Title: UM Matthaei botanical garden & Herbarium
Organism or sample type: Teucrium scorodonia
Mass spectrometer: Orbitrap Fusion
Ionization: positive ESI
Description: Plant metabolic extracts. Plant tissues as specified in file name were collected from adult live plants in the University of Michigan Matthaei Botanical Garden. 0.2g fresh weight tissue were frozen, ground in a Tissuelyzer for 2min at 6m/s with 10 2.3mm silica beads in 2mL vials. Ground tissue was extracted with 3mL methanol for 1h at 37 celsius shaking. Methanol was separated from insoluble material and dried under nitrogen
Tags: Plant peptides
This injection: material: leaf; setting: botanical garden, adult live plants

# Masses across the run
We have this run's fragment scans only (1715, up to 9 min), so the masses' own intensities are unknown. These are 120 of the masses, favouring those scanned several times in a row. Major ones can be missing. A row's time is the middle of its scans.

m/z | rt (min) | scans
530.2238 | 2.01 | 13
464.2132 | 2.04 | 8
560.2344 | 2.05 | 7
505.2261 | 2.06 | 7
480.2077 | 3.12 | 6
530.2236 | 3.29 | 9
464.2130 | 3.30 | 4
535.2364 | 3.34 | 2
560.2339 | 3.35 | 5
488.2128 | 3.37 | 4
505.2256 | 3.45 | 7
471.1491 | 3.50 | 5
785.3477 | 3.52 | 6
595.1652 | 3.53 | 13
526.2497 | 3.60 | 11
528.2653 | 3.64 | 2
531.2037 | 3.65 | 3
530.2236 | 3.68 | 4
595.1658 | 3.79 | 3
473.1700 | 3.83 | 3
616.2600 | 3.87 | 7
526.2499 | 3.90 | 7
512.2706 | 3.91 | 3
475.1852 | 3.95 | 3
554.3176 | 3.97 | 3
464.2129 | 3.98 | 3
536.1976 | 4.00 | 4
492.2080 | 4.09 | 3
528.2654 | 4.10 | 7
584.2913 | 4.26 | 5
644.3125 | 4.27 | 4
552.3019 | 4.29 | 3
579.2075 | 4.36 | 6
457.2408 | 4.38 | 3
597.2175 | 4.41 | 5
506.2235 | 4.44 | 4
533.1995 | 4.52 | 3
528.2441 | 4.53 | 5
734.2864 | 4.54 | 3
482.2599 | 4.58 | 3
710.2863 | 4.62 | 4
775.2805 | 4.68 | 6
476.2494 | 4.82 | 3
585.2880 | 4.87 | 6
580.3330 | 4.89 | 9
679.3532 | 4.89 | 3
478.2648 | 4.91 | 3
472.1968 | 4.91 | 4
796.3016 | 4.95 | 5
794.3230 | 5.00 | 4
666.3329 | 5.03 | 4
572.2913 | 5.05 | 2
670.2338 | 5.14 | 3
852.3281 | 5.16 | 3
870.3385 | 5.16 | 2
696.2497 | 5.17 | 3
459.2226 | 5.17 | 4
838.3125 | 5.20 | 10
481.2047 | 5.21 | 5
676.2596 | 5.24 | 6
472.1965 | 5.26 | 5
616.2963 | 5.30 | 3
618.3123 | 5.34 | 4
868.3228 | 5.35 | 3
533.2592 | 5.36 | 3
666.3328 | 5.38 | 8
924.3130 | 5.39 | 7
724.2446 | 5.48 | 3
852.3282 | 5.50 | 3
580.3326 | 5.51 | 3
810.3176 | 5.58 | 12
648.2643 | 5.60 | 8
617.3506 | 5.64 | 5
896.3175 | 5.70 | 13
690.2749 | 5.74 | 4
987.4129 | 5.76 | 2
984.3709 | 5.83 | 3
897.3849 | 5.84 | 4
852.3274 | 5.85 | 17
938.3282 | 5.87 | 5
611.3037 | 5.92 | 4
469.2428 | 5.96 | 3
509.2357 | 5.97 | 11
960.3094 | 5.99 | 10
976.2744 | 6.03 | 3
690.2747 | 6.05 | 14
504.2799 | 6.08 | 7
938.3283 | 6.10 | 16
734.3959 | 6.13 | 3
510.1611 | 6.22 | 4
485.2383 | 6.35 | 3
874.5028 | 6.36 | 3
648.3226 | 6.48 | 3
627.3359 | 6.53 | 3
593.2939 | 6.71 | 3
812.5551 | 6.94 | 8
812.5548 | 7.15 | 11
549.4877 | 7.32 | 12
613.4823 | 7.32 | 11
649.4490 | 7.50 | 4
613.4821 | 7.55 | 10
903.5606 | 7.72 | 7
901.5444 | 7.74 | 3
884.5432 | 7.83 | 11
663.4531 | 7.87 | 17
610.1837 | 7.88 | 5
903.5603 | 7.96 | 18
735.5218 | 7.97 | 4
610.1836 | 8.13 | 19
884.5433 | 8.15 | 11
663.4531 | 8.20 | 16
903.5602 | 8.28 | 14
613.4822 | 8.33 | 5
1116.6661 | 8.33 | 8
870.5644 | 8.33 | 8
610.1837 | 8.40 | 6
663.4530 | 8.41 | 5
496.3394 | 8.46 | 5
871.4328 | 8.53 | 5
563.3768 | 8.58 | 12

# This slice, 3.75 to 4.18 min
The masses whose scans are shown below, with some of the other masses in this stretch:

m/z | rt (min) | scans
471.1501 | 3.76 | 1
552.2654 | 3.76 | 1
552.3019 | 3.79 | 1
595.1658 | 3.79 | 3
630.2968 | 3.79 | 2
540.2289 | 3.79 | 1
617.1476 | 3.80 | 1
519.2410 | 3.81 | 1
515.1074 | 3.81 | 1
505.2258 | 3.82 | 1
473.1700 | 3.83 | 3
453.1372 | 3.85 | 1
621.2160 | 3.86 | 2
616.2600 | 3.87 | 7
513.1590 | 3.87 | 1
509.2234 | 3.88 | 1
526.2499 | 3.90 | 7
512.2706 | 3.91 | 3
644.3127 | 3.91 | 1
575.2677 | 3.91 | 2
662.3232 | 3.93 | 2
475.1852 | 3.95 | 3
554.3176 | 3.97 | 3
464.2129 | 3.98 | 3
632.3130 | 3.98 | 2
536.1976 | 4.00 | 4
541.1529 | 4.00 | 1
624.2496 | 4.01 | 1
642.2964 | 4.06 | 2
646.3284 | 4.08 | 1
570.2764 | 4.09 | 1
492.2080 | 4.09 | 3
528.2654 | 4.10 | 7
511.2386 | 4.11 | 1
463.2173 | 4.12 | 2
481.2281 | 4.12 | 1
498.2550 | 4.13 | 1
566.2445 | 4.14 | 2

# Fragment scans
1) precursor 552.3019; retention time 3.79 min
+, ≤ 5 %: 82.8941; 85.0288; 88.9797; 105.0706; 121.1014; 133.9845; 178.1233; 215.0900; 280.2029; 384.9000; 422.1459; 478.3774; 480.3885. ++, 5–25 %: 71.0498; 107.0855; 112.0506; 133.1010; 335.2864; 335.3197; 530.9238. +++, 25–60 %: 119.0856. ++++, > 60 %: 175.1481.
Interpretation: Likely formula C25H42O12 ([M+NH4]+, ion C25H46NO12+). Estimated probability 0.92.
Assigned peaks:
71.0498: C4H7O+
85.0288: C4H5O2+
107.0855: C8H11+
119.0856: C9H11+
121.1014: C9H13+
133.1010: C10H13+
175.1481: C13H19+
178.1233: C11H16NO+
Candidates for C25H42O12 [M+NH4]+, with the chance of each:
CC1=C(C=CC(C)OC2OC(CO)C(O)C(O)C2O)C(C)(C)CC(OC2OC(CO)C(O)C(O)C2O)C1, p=0.22
3-hydroxy-beta-ionol 3-[glucosyl-(1->6)-glucoside], CC1=C(C=CC(C)O)C(C)(C)CC(OC2OC(COC3OC(CO)C(O)C(O)C3O)C(O)C(O)C2O)C1, p=0.06
something else, p=0.72

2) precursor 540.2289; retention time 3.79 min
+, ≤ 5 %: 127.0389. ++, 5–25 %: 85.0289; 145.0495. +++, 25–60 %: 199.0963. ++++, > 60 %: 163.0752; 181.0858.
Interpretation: Formula only (level 4): ion C22H38NO14+; adduct uncertain.
Assigned peaks:
85.0289: C4H5O2+
145.0495: C6H9O4+
163.0752: C10H11O2+
181.0858: C10H13O3+
199.0963: C10H15O4+

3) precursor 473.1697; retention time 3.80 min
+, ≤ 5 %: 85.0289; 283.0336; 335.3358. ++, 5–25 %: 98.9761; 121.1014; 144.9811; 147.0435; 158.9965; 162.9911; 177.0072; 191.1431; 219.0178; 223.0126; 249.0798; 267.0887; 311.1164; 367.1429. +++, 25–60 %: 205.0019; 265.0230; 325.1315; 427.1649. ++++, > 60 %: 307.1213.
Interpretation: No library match. Formula candidates: C19H29N4O8S+ 0.18. Neutral losses: CH2O2 to 427.1649. Fragments with one fitting formula: 121.1014 C9H13+.

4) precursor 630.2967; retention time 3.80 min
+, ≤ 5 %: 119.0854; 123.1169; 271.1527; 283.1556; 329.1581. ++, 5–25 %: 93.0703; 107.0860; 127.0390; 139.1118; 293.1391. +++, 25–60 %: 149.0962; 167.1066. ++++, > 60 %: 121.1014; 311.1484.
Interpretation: Tentative composition C26H48NO16+. Estimated probability 0.51.
Assigned peaks:
93.0703: C7H9+
107.0860: C8H11+
119.0854: C9H11+
121.1014: C9H13+
123.1169: C9H15+
139.1118: C9H15O+
149.0962: C10H13O+
167.1066: C10H15O2+
283.1556: C15H23O5+
293.1391: C16H21O5+
311.1484: C16H23O6+

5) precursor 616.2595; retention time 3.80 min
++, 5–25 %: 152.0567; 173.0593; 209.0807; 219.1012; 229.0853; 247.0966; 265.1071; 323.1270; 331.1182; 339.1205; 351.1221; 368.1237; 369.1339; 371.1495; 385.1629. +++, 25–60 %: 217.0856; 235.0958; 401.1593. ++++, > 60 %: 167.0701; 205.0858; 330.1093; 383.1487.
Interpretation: Likely formula C28H38O14 ([M+NH4]+, ion C28H42NO14+). Estimated probability 0.99.
Assigned peaks:
167.0701: C9H11O3+
173.0593: C11H9O2+
205.0858: C12H13O3+
209.0807: C11H13O4+
217.0856: C13H13O3+
219.1012: C13H15O3+
229.0853: C14H13O3+
235.0958: C13H15O4+
247.0966: C14H15O4+
265.1071: C14H17O5+
323.1270: C20H19O4+
330.1093: C18H18O6+•
331.1182: C18H19O6+

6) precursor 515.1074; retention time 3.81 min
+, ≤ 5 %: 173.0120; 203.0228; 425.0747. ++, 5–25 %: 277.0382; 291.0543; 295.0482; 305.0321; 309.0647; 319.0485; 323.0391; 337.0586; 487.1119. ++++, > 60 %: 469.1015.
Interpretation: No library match. Formula candidates: C19H23N4O11S+ 0.45. Neutral losses: CO to 487.1119, CH2O2 to 469.1015.

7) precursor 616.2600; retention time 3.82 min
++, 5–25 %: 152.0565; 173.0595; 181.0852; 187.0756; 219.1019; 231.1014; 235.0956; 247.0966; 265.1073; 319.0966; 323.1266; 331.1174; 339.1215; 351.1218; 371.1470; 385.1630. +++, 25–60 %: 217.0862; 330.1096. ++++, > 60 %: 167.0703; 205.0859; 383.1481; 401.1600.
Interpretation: Likely formula C28H38O14 ([M+NH4]+, ion C28H42NO14+). Estimated probability 0.99.
Assigned peaks:
152.0565: C4H10NO5+
167.0703: C9H11O3+
173.0595: C11H9O2+
187.0756: C12H11O2+
205.0859: C12H13O3+
217.0862: C13H13O3+
219.1019: C13H15O3+
231.1014: C14H15O3+
247.0966: C14H15O4+
265.1073: C14H17O5+
319.0966: C20H15O4+
330.1096: C18H18O6+•
331.1174: C18H19O6+

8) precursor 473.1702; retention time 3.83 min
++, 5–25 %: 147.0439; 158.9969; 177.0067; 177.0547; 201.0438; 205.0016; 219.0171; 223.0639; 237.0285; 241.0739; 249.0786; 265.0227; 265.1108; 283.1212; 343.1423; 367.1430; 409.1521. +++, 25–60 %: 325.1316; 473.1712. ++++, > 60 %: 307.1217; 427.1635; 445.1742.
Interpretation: Likely metal adduct ion. Estimated probability 0.50.

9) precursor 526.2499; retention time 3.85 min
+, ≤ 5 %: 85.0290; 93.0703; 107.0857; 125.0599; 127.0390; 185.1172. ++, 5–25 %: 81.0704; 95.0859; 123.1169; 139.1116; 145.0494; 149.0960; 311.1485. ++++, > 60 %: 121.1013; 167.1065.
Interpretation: Tentatively CC(=CCOC1OC(CO)C(O)C(O)C1O)CCC=C(C)C(=O)OC1OC(CO)C(O)C(O)C1O or a related isomer (C22H36O13, [M+NH4]+). Estimated probability 0.51.
Assigned peaks:
81.0704: C6H9+
85.0290: C4H5O2+
93.0703: C7H9+
95.0859: C7H11+
121.1013: C9H13+
123.1169: C9H15+
125.0599: C7H9O2+
139.1116: C9H15O+
145.0494: C6H9O4+
149.0960: C10H13O+
167.1065: C10H15O2+
185.1172: C10H17O3+
Candidates for C22H36O13 [M+NH4]+, with the chance of each:
CC(=CCOC1OC(CO)C(O)C(O)C1O)CCC=C(C)C(=O)OC1OC(CO)C(O)C(O)C1O, p=0.20
6-O-Oleuropeoylsucrose, CC(C)(O)C1CC=C(C(=O)OCC2OC(OC3(CO)OC(CO)C(O)C3O)C(O)C(O)C2O)CC1, p=0.03
something else, p=0.77

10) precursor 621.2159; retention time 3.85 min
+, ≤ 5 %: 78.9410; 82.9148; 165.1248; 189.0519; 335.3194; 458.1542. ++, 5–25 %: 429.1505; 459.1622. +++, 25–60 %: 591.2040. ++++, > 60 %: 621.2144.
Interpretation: Appears at about the same time as scan 5, and together they fit one molecule, C28H38O14, as [M+NH4]+ there and [M+Na]+ here. So this ion is probably C28H38NaO14+.
Assigned peaks:
189.0519: C9H10NaO3+
459.1622: C22H28NaO9+
591.2040: C27H36NaO13+ (CH2O lost)
621.2144: C28H38NaO14+ precursor
Candidates for C28H38O14 [M+Na]+, with the chance of each:
COc1cc(C2OCC(O)(Cc3cc(OC)c(OC4OC(CO)C(O)C(O)C4O)c(OC)c3)C2CO)cc(OC)c1O (in silico), p=0.08
COc1cc(C2OC(c3cc(OC)c(OC4OC(CO)C(O)C(O)C4O)c(OC)c3)C(CO)C2CO)cc(OC)c1O, p=0.08
something else, p=0.84

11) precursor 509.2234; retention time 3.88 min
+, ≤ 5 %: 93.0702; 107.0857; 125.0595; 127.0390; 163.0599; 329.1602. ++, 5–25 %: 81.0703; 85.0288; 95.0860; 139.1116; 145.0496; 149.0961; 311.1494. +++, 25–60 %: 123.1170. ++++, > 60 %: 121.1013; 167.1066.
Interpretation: Elutes with scan 9, and the two masses fit one molecule, C22H36O13, as [M+NH4]+ there and [M+H]+ here. That would make the ion C22H37O13+.
Assigned peaks:
81.0703: C6H9+
85.0288: C4H5O2+
93.0702: C7H9+
95.0860: C7H11+
121.1013: C9H13+
123.1170: C9H15+
139.1116: C9H15O+
145.0496: C6H9O4+
149.0961: C10H13O+
163.0599: C6H11O5+
167.1066: C10H15O2+
311.1494: C16H23O6+

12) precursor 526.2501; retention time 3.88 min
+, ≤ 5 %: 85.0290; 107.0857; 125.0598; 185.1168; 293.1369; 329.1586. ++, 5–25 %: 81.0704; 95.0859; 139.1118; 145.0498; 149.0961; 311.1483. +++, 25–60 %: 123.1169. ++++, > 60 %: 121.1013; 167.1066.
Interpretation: Tentatively CC(=CCOC1OC(CO)C(O)C(O)C1O)CCC=C(C)C(=O)OC1OC(CO)C(O)C(O)C1O or a related isomer (C22H36O13, [M+NH4]+). Estimated probability 0.51.
Assigned peaks:
81.0704: C6H9+
85.0290: C4H5O2+
95.0859: C7H11+
121.1013: C9H13+
123.1169: C9H15+
139.1118: C9H15O+
145.0498: C6H9O4+
149.0961: C10H13O+
167.1066: C10H15O2+
185.1168: C10H17O3+
Candidates for C22H36O13 [M+NH4]+, with the chance of each:
CC(=CCOC1OC(CO)C(O)C(O)C1O)CCC=C(C)C(=O)OC1OC(CO)C(O)C(O)C1O, p=0.20
6-O-Oleuropeoylsucrose, CC(C)(O)C1CC=C(C(=O)OCC2OC(OC3(CO)OC(CO)C(O)C3O)C(O)C(O)C2O)CC1, p=0.03
something else, p=0.77

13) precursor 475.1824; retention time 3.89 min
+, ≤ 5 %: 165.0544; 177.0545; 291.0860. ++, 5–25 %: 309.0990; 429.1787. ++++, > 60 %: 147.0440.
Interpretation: Tentative composition C21H31O12+. Estimated probability 0.64.
Assigned peaks:
147.0440: C9H7O2+
165.0544: C9H9O3+
309.0990: C15H17O7+
429.1787: C20H29O10+ (CH2O2 lost)

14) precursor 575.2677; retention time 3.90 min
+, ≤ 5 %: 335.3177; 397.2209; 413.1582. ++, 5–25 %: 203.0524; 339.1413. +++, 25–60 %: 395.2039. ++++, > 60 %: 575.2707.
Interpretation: Tentative composition C25H44NaO13+. This ion alone may not settle the call. Estimated probability 0.82.
Assigned peaks:
203.0524: C6H12NaO6+
339.1413: C15H24NaO7+
395.2039: C19H32NaO7+
575.2707: C25H44NaO13+ precursor

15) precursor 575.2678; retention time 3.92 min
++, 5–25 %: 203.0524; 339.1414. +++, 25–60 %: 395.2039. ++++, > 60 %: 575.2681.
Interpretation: Tentative composition C25H44NaO13+. This ion alone may not settle the call. Estimated probability 0.88.
Assigned peaks:
203.0524: C6H12NaO6+
339.1414: C15H24NaO7+
395.2039: C19H32NaO7+
575.2681: C25H44NaO13+ precursor

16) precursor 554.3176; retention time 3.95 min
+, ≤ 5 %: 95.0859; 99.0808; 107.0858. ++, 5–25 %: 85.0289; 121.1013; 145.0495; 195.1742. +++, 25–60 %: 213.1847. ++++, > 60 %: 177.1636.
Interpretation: Likely formula C25H44O12 ([M+NH4]+, ion C25H48NO12+). Estimated probability 0.99.
Assigned peaks:
85.0289: C4H5O2+
121.1013: C9H13+
145.0495: C6H9O4+
177.1636: C13H21+
195.1742: C13H23O+
213.1847: C13H25O2+

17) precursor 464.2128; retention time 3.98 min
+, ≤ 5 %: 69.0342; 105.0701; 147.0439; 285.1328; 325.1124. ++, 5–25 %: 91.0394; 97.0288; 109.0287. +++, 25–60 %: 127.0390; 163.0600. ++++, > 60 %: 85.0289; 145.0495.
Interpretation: Likely formula C20H30O11 ([M+NH4]+, ion C20H34NO11+). Estimated probability 1.00.
Assigned peaks:
85.0289: C4H5O2+
91.0394: C3H7O3+
97.0288: C5H5O2+
109.0287: C6H5O2+
145.0495: C6H9O4+
163.0600: C6H11O5+
Candidates for C20H30O11 [M+NH4]+, with the chance of each:
OCC1OC(OCC2OC(OCCc3ccccc3)C(O)C(O)C2O)C(O)C(O)C1O, p=0.13
Phenethyl sophoroside, OCC1OC(OC2C(OCCc3ccccc3)OC(CO)C(O)C2O)C(O)C(O)C1O, p=0.07
something else, p=0.80

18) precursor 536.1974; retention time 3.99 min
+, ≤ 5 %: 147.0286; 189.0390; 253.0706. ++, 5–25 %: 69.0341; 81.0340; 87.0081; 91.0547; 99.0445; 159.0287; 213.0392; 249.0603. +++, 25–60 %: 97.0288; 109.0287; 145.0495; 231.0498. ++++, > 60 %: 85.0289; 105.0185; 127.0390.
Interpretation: Likely formula C22H30O14 ([M+NH4]+, ion C22H34NO14+). Estimated probability 0.99.
Assigned peaks:
69.0341: C4H5O+
81.0340: C5H5O+
85.0289: C4H5O2+
87.0081: C3H3O3+
91.0547: C7H7+
97.0288: C5H5O2+
99.0445: C5H7O2+
105.0185: C3H5O4+
109.0287: C6H5O2+
145.0495: C6H9O4+
159.0287: C6H7O5+
189.0390: C7H9O6+
213.0392: C9H9O6+
231.0498: C9H11O7+
249.0603: C9H13O8+
253.0706: C12H13O6+

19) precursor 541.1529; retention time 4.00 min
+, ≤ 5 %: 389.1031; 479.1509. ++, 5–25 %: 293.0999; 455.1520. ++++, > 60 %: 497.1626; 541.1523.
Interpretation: Elutes with scan 18, and together they fit one molecule, C22H30O14, as [M+NH4]+ there and [M+Na]+ here. That would make the ion C22H30NaO14+.
Assigned peaks:
293.0999: C13H18NaO6+
455.1520: C19H28NaO11+ (C3H2O3 lost)
497.1626: C21H30NaO12+ (CO2 lost)
541.1523: C22H30NaO14+ precursor
Candidates for C22H30O14 [M+Na]+, with the chance of each:
O=C(O)CC(=O)OCC1OC(OCC2OC(OCc3ccccc3)C(O)C(O)C2O)C(O)C(O)C1O (in silico), p=0.09
O=C(O)CC(=O)OCC1OC(OC2C(CO)OC(OCc3ccccc3)C(O)C2O)C(O)C(O)C1O (in silico), p=0.03
something else, p=0.88

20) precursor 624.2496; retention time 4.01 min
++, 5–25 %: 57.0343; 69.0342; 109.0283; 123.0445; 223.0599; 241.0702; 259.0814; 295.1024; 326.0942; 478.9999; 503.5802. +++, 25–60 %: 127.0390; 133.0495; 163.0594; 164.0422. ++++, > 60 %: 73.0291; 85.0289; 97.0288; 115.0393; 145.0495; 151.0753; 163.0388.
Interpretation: Likely formula C26H38O16 ([M+NH4]+, ion C26H42NO16+). Estimated probability 0.95.
Assigned peaks:
57.0343: C3H5O+
69.0342: C4H5O+
73.0291: C3H5O2+
85.0289: C4H5O2+
97.0288: C5H5O2+
109.0283: C6H5O2+
115.0393: C5H7O3+
123.0445: C7H7O2+
133.0495: C5H9O4+
145.0495: C6H9O4+
151.0753: C9H11O2+
163.0388: C9H7O3+
223.0599: C11H11O5+
241.0702: C11H13O6+
259.0814: C11H15O7+
295.1024: C11H19O9+
326.0942: C22H14O3+•

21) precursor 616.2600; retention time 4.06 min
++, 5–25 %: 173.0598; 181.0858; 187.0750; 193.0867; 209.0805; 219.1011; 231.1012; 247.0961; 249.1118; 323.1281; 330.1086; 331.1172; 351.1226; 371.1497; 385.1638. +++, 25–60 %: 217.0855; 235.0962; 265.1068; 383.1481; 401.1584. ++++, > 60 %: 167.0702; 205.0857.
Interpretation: Likely formula C28H38O14 ([M+NH4]+, ion C28H42NO14+). Estimated probability 0.98. Likely class: Lignan glycosides.
Assigned peaks:
167.0702: C9H11O3+
173.0598: C11H9O2+
181.0858: C10H13O3+
187.0750: C12H11O2+
193.0867: C11H13O3+
205.0857: C12H13O3+
209.0805: C11H13O4+
217.0855: C13H13O3+
219.1011: C13H15O3+
231.1012: C14H15O3+
235.0962: C13H15O4+
247.0961: C14H15O4+
249.1118: C14H17O4+
265.1068: C14H17O5+
323.1281: C20H19O4+
331.1172: C18H19O6+

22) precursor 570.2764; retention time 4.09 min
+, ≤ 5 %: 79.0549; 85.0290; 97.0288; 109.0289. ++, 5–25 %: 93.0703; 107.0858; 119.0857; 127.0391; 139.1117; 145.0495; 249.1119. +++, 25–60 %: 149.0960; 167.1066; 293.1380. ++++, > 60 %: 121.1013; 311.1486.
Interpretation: Likely formula C24H40O14 ([M+NH4]+, ion C24H44NO14+). Estimated probability 0.98.
Assigned peaks:
93.0703: C7H9+
107.0858: C8H11+
119.0857: C9H11+
121.1013: C9H13+
139.1117: C9H15O+
145.0495: C6H9O4+
149.0960: C10H13O+
167.1066: C10H15O2+
249.1119: C14H17O4+
293.1380: C16H21O5+
311.1486: C16H23O6+

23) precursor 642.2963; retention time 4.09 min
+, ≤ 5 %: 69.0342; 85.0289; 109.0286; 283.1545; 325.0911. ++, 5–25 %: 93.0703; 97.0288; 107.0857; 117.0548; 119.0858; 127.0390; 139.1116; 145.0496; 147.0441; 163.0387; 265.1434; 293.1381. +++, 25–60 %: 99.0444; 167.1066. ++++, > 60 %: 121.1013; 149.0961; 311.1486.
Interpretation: Ion formula C27H48NO16+; adduct and structure open. Estimated probability 0.99.
Assigned peaks:
69.0342: C4H5O+
85.0289: C4H5O2+
93.0703: C7H9+
97.0288: C5H5O2+
99.0444: C5H7O2+
107.0857: C8H11+
117.0548: C5H9O3+
119.0858: C9H11+
121.1013: C9H13+
139.1116: C9H15O+
145.0496: C6H9O4+
147.0441: C9H7O2+
149.0961: C10H13O+
163.0387: C9H7O3+
167.1066: C10H15O2+
265.1434: C15H21O4+
293.1381: C16H21O5+
311.1486: C16H23O6+
325.0911: C15H17O8+

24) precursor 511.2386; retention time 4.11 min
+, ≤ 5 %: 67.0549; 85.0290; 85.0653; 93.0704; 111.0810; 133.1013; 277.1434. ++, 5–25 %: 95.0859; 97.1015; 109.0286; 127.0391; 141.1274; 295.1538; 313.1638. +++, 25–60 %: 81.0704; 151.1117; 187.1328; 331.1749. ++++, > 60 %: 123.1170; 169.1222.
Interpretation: Likely formula C22H38O13 ([M+H]+, ion C22H39O13+). Estimated probability 0.85.
Assigned peaks:
67.0549: C5H7+
81.0704: C6H9+
85.0290: C4H5O2+
93.0704: C7H9+
95.0859: C7H11+
97.1015: C7H13+
109.0286: C6H5O2+
111.0810: C7H11O+
123.1170: C9H15+
133.1013: C10H13+
141.1274: C9H17O+
151.1117: C10H15O+
169.1222: C10H17O2+
187.1328: C10H19O3+
313.1638: C16H25O6+
331.1749: C16H27O7+

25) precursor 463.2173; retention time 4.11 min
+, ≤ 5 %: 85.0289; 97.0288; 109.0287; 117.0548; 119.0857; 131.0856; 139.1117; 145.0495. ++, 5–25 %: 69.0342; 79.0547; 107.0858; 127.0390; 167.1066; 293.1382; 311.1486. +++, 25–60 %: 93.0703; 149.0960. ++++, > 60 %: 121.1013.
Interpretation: Ion formula C21H35O11+; adduct and structure open. Estimated probability 0.96.
Assigned peaks:
69.0342: C4H5O+
79.0547: C6H7+
85.0289: C4H5O2+
93.0703: C7H9+
107.0858: C8H11+
121.1013: C9H13+
131.0856: C10H11+
139.1117: C9H15O+
149.0960: C10H13O+
167.1066: C10H15O2+
311.1486: C16H23O6+

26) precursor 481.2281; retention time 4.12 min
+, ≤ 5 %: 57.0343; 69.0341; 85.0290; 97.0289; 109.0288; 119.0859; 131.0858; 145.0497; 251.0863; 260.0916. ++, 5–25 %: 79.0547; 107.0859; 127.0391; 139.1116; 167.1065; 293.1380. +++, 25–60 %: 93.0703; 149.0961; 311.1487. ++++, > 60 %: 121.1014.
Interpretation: Likely formula C21H36O12 ([M+H]+, ion C21H37O12+). Estimated probability 0.95.
Assigned peaks:
69.0341: C4H5O+
79.0547: C6H7+
85.0290: C4H5O2+
93.0703: C7H9+
107.0859: C8H11+
121.1014: C9H13+
139.1116: C9H15O+
149.0961: C10H13O+
167.1065: C10H15O2+

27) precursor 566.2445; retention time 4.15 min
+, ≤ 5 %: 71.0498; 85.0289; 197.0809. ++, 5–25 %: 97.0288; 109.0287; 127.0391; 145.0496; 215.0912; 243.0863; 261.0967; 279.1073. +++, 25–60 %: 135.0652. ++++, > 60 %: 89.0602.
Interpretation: Likely formula C24H36O14 ([M+NH4]+, ion C24H40NO14+). Estimated probability 1.00.
Assigned peaks:
71.0498: C4H7O+
89.0602: C4H9O2+
97.0288: C5H5O2+
109.0287: C6H5O2+
135.0652: C5H11O4+
145.0496: C6H9O4+
197.0809: C10H13O4+
215.0912: C10H15O5+
243.0863: C11H15O6+
261.0967: C11H17O7+
279.1073: C11H19O8+

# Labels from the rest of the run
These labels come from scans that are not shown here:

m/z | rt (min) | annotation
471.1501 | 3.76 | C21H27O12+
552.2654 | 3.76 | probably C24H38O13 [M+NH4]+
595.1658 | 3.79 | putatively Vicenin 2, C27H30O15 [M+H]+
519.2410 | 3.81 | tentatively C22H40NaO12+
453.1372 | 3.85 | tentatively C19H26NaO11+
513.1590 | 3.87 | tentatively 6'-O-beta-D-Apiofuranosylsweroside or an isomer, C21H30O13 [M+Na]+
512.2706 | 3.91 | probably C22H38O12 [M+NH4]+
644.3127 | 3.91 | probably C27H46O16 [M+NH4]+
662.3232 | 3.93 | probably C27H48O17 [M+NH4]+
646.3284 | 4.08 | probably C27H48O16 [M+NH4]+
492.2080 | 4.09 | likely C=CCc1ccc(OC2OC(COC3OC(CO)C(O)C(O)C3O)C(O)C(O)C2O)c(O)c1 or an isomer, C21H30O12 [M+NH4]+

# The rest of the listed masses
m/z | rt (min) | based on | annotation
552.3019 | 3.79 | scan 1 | probably C25H42O12 [M+NH4]+
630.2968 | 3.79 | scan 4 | tentatively C26H48NO16+
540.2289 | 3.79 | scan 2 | C22H38NO14+
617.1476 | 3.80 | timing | probably [M+Na]+ of the molecule that gives 595.1658 (putatively Vicenin 2)
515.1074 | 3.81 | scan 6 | not assigned
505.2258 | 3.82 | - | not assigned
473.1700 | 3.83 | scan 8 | probably a metal adduct ion
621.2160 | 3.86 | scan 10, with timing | probably [M+Na]+ of the molecule that gives 616.2600 (C28H38O14)
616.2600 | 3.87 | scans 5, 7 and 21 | probably C28H38O14 [M+NH4]+
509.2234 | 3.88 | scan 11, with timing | probably [M+H]+ of the molecule that gives 526.2499 (C22H36O13)
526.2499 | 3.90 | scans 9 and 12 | tentatively CC(=CCOC1OC(CO)C(O)C(O)C1O)CCC=C(C)C(=O)OC1OC(CO)C(O)C(O)C1O or an isomer, C22H36O13 [M+NH4]+
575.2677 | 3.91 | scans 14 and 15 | tentatively C25H44NaO13+
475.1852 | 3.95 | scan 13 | tentatively C21H31O12+
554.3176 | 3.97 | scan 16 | probably C25H44O12 [M+NH4]+
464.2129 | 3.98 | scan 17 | probably C20H30O11 [M+NH4]+
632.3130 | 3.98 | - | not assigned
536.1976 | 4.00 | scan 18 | probably C22H30O14 [M+NH4]+
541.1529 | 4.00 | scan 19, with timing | probably [M+Na]+ of the molecule that gives 536.1976 (C22H30O14)
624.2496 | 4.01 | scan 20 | probably C26H38O16 [M+NH4]+
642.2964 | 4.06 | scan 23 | C27H48NO16+
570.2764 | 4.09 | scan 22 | probably C24H40O14 [M+NH4]+
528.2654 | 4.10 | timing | probably [M+NH4]+ of the molecule that gives 511.2386 (C22H38O13)
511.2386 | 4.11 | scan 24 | probably C22H38O13 [M+H]+
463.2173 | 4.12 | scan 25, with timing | probably [M+H-H2O]+ of the molecule that gives 481.2281 (C21H36O12)
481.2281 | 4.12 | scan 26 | probably C21H36O12 [M+H]+
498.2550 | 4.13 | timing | probably [M+NH4]+ of the molecule that gives 481.2281 (C21H36O12)
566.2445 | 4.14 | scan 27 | probably C24H36O14 [M+NH4]+

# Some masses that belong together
- At 3.79 min, 2 masses probably come from one molecule, putatively Vicenin 2 (C27H30O15): 595.1658 [M+H]+ and 617.1476 [M+Na]+.
- At 3.87 min, 2 masses probably come from one molecule, C28H38O14: 616.2600 [M+NH4]+ and 621.2160 [M+Na]+.
- At 3.90 min, 2 masses probably come from one molecule, tentatively CC(=CCOC1OC(CO)C(O)C(O)C1O)CCC=C(C)C(=O)OC1OC(CO)C(O)C(O)C1O or an isomer (C22H36O13): 526.2499 [M+NH4]+ and 509.2234 [M+H]+.
- At 4.00 min, 2 masses probably come from one molecule, C22H30O14: 536.1976 [M+NH4]+ and 541.1529 [M+Na]+.
- At 4.11 min, 2 masses probably come from one molecule, C22H38O13: 511.2386 [M+H]+ and 528.2654 [M+NH4]+.
- At 4.12 min, 3 masses probably come from one molecule, C21H36O12: 481.2281 [M+H]+, 498.2550 [M+NH4]+ and 463.2173 [M+H-H2O]+.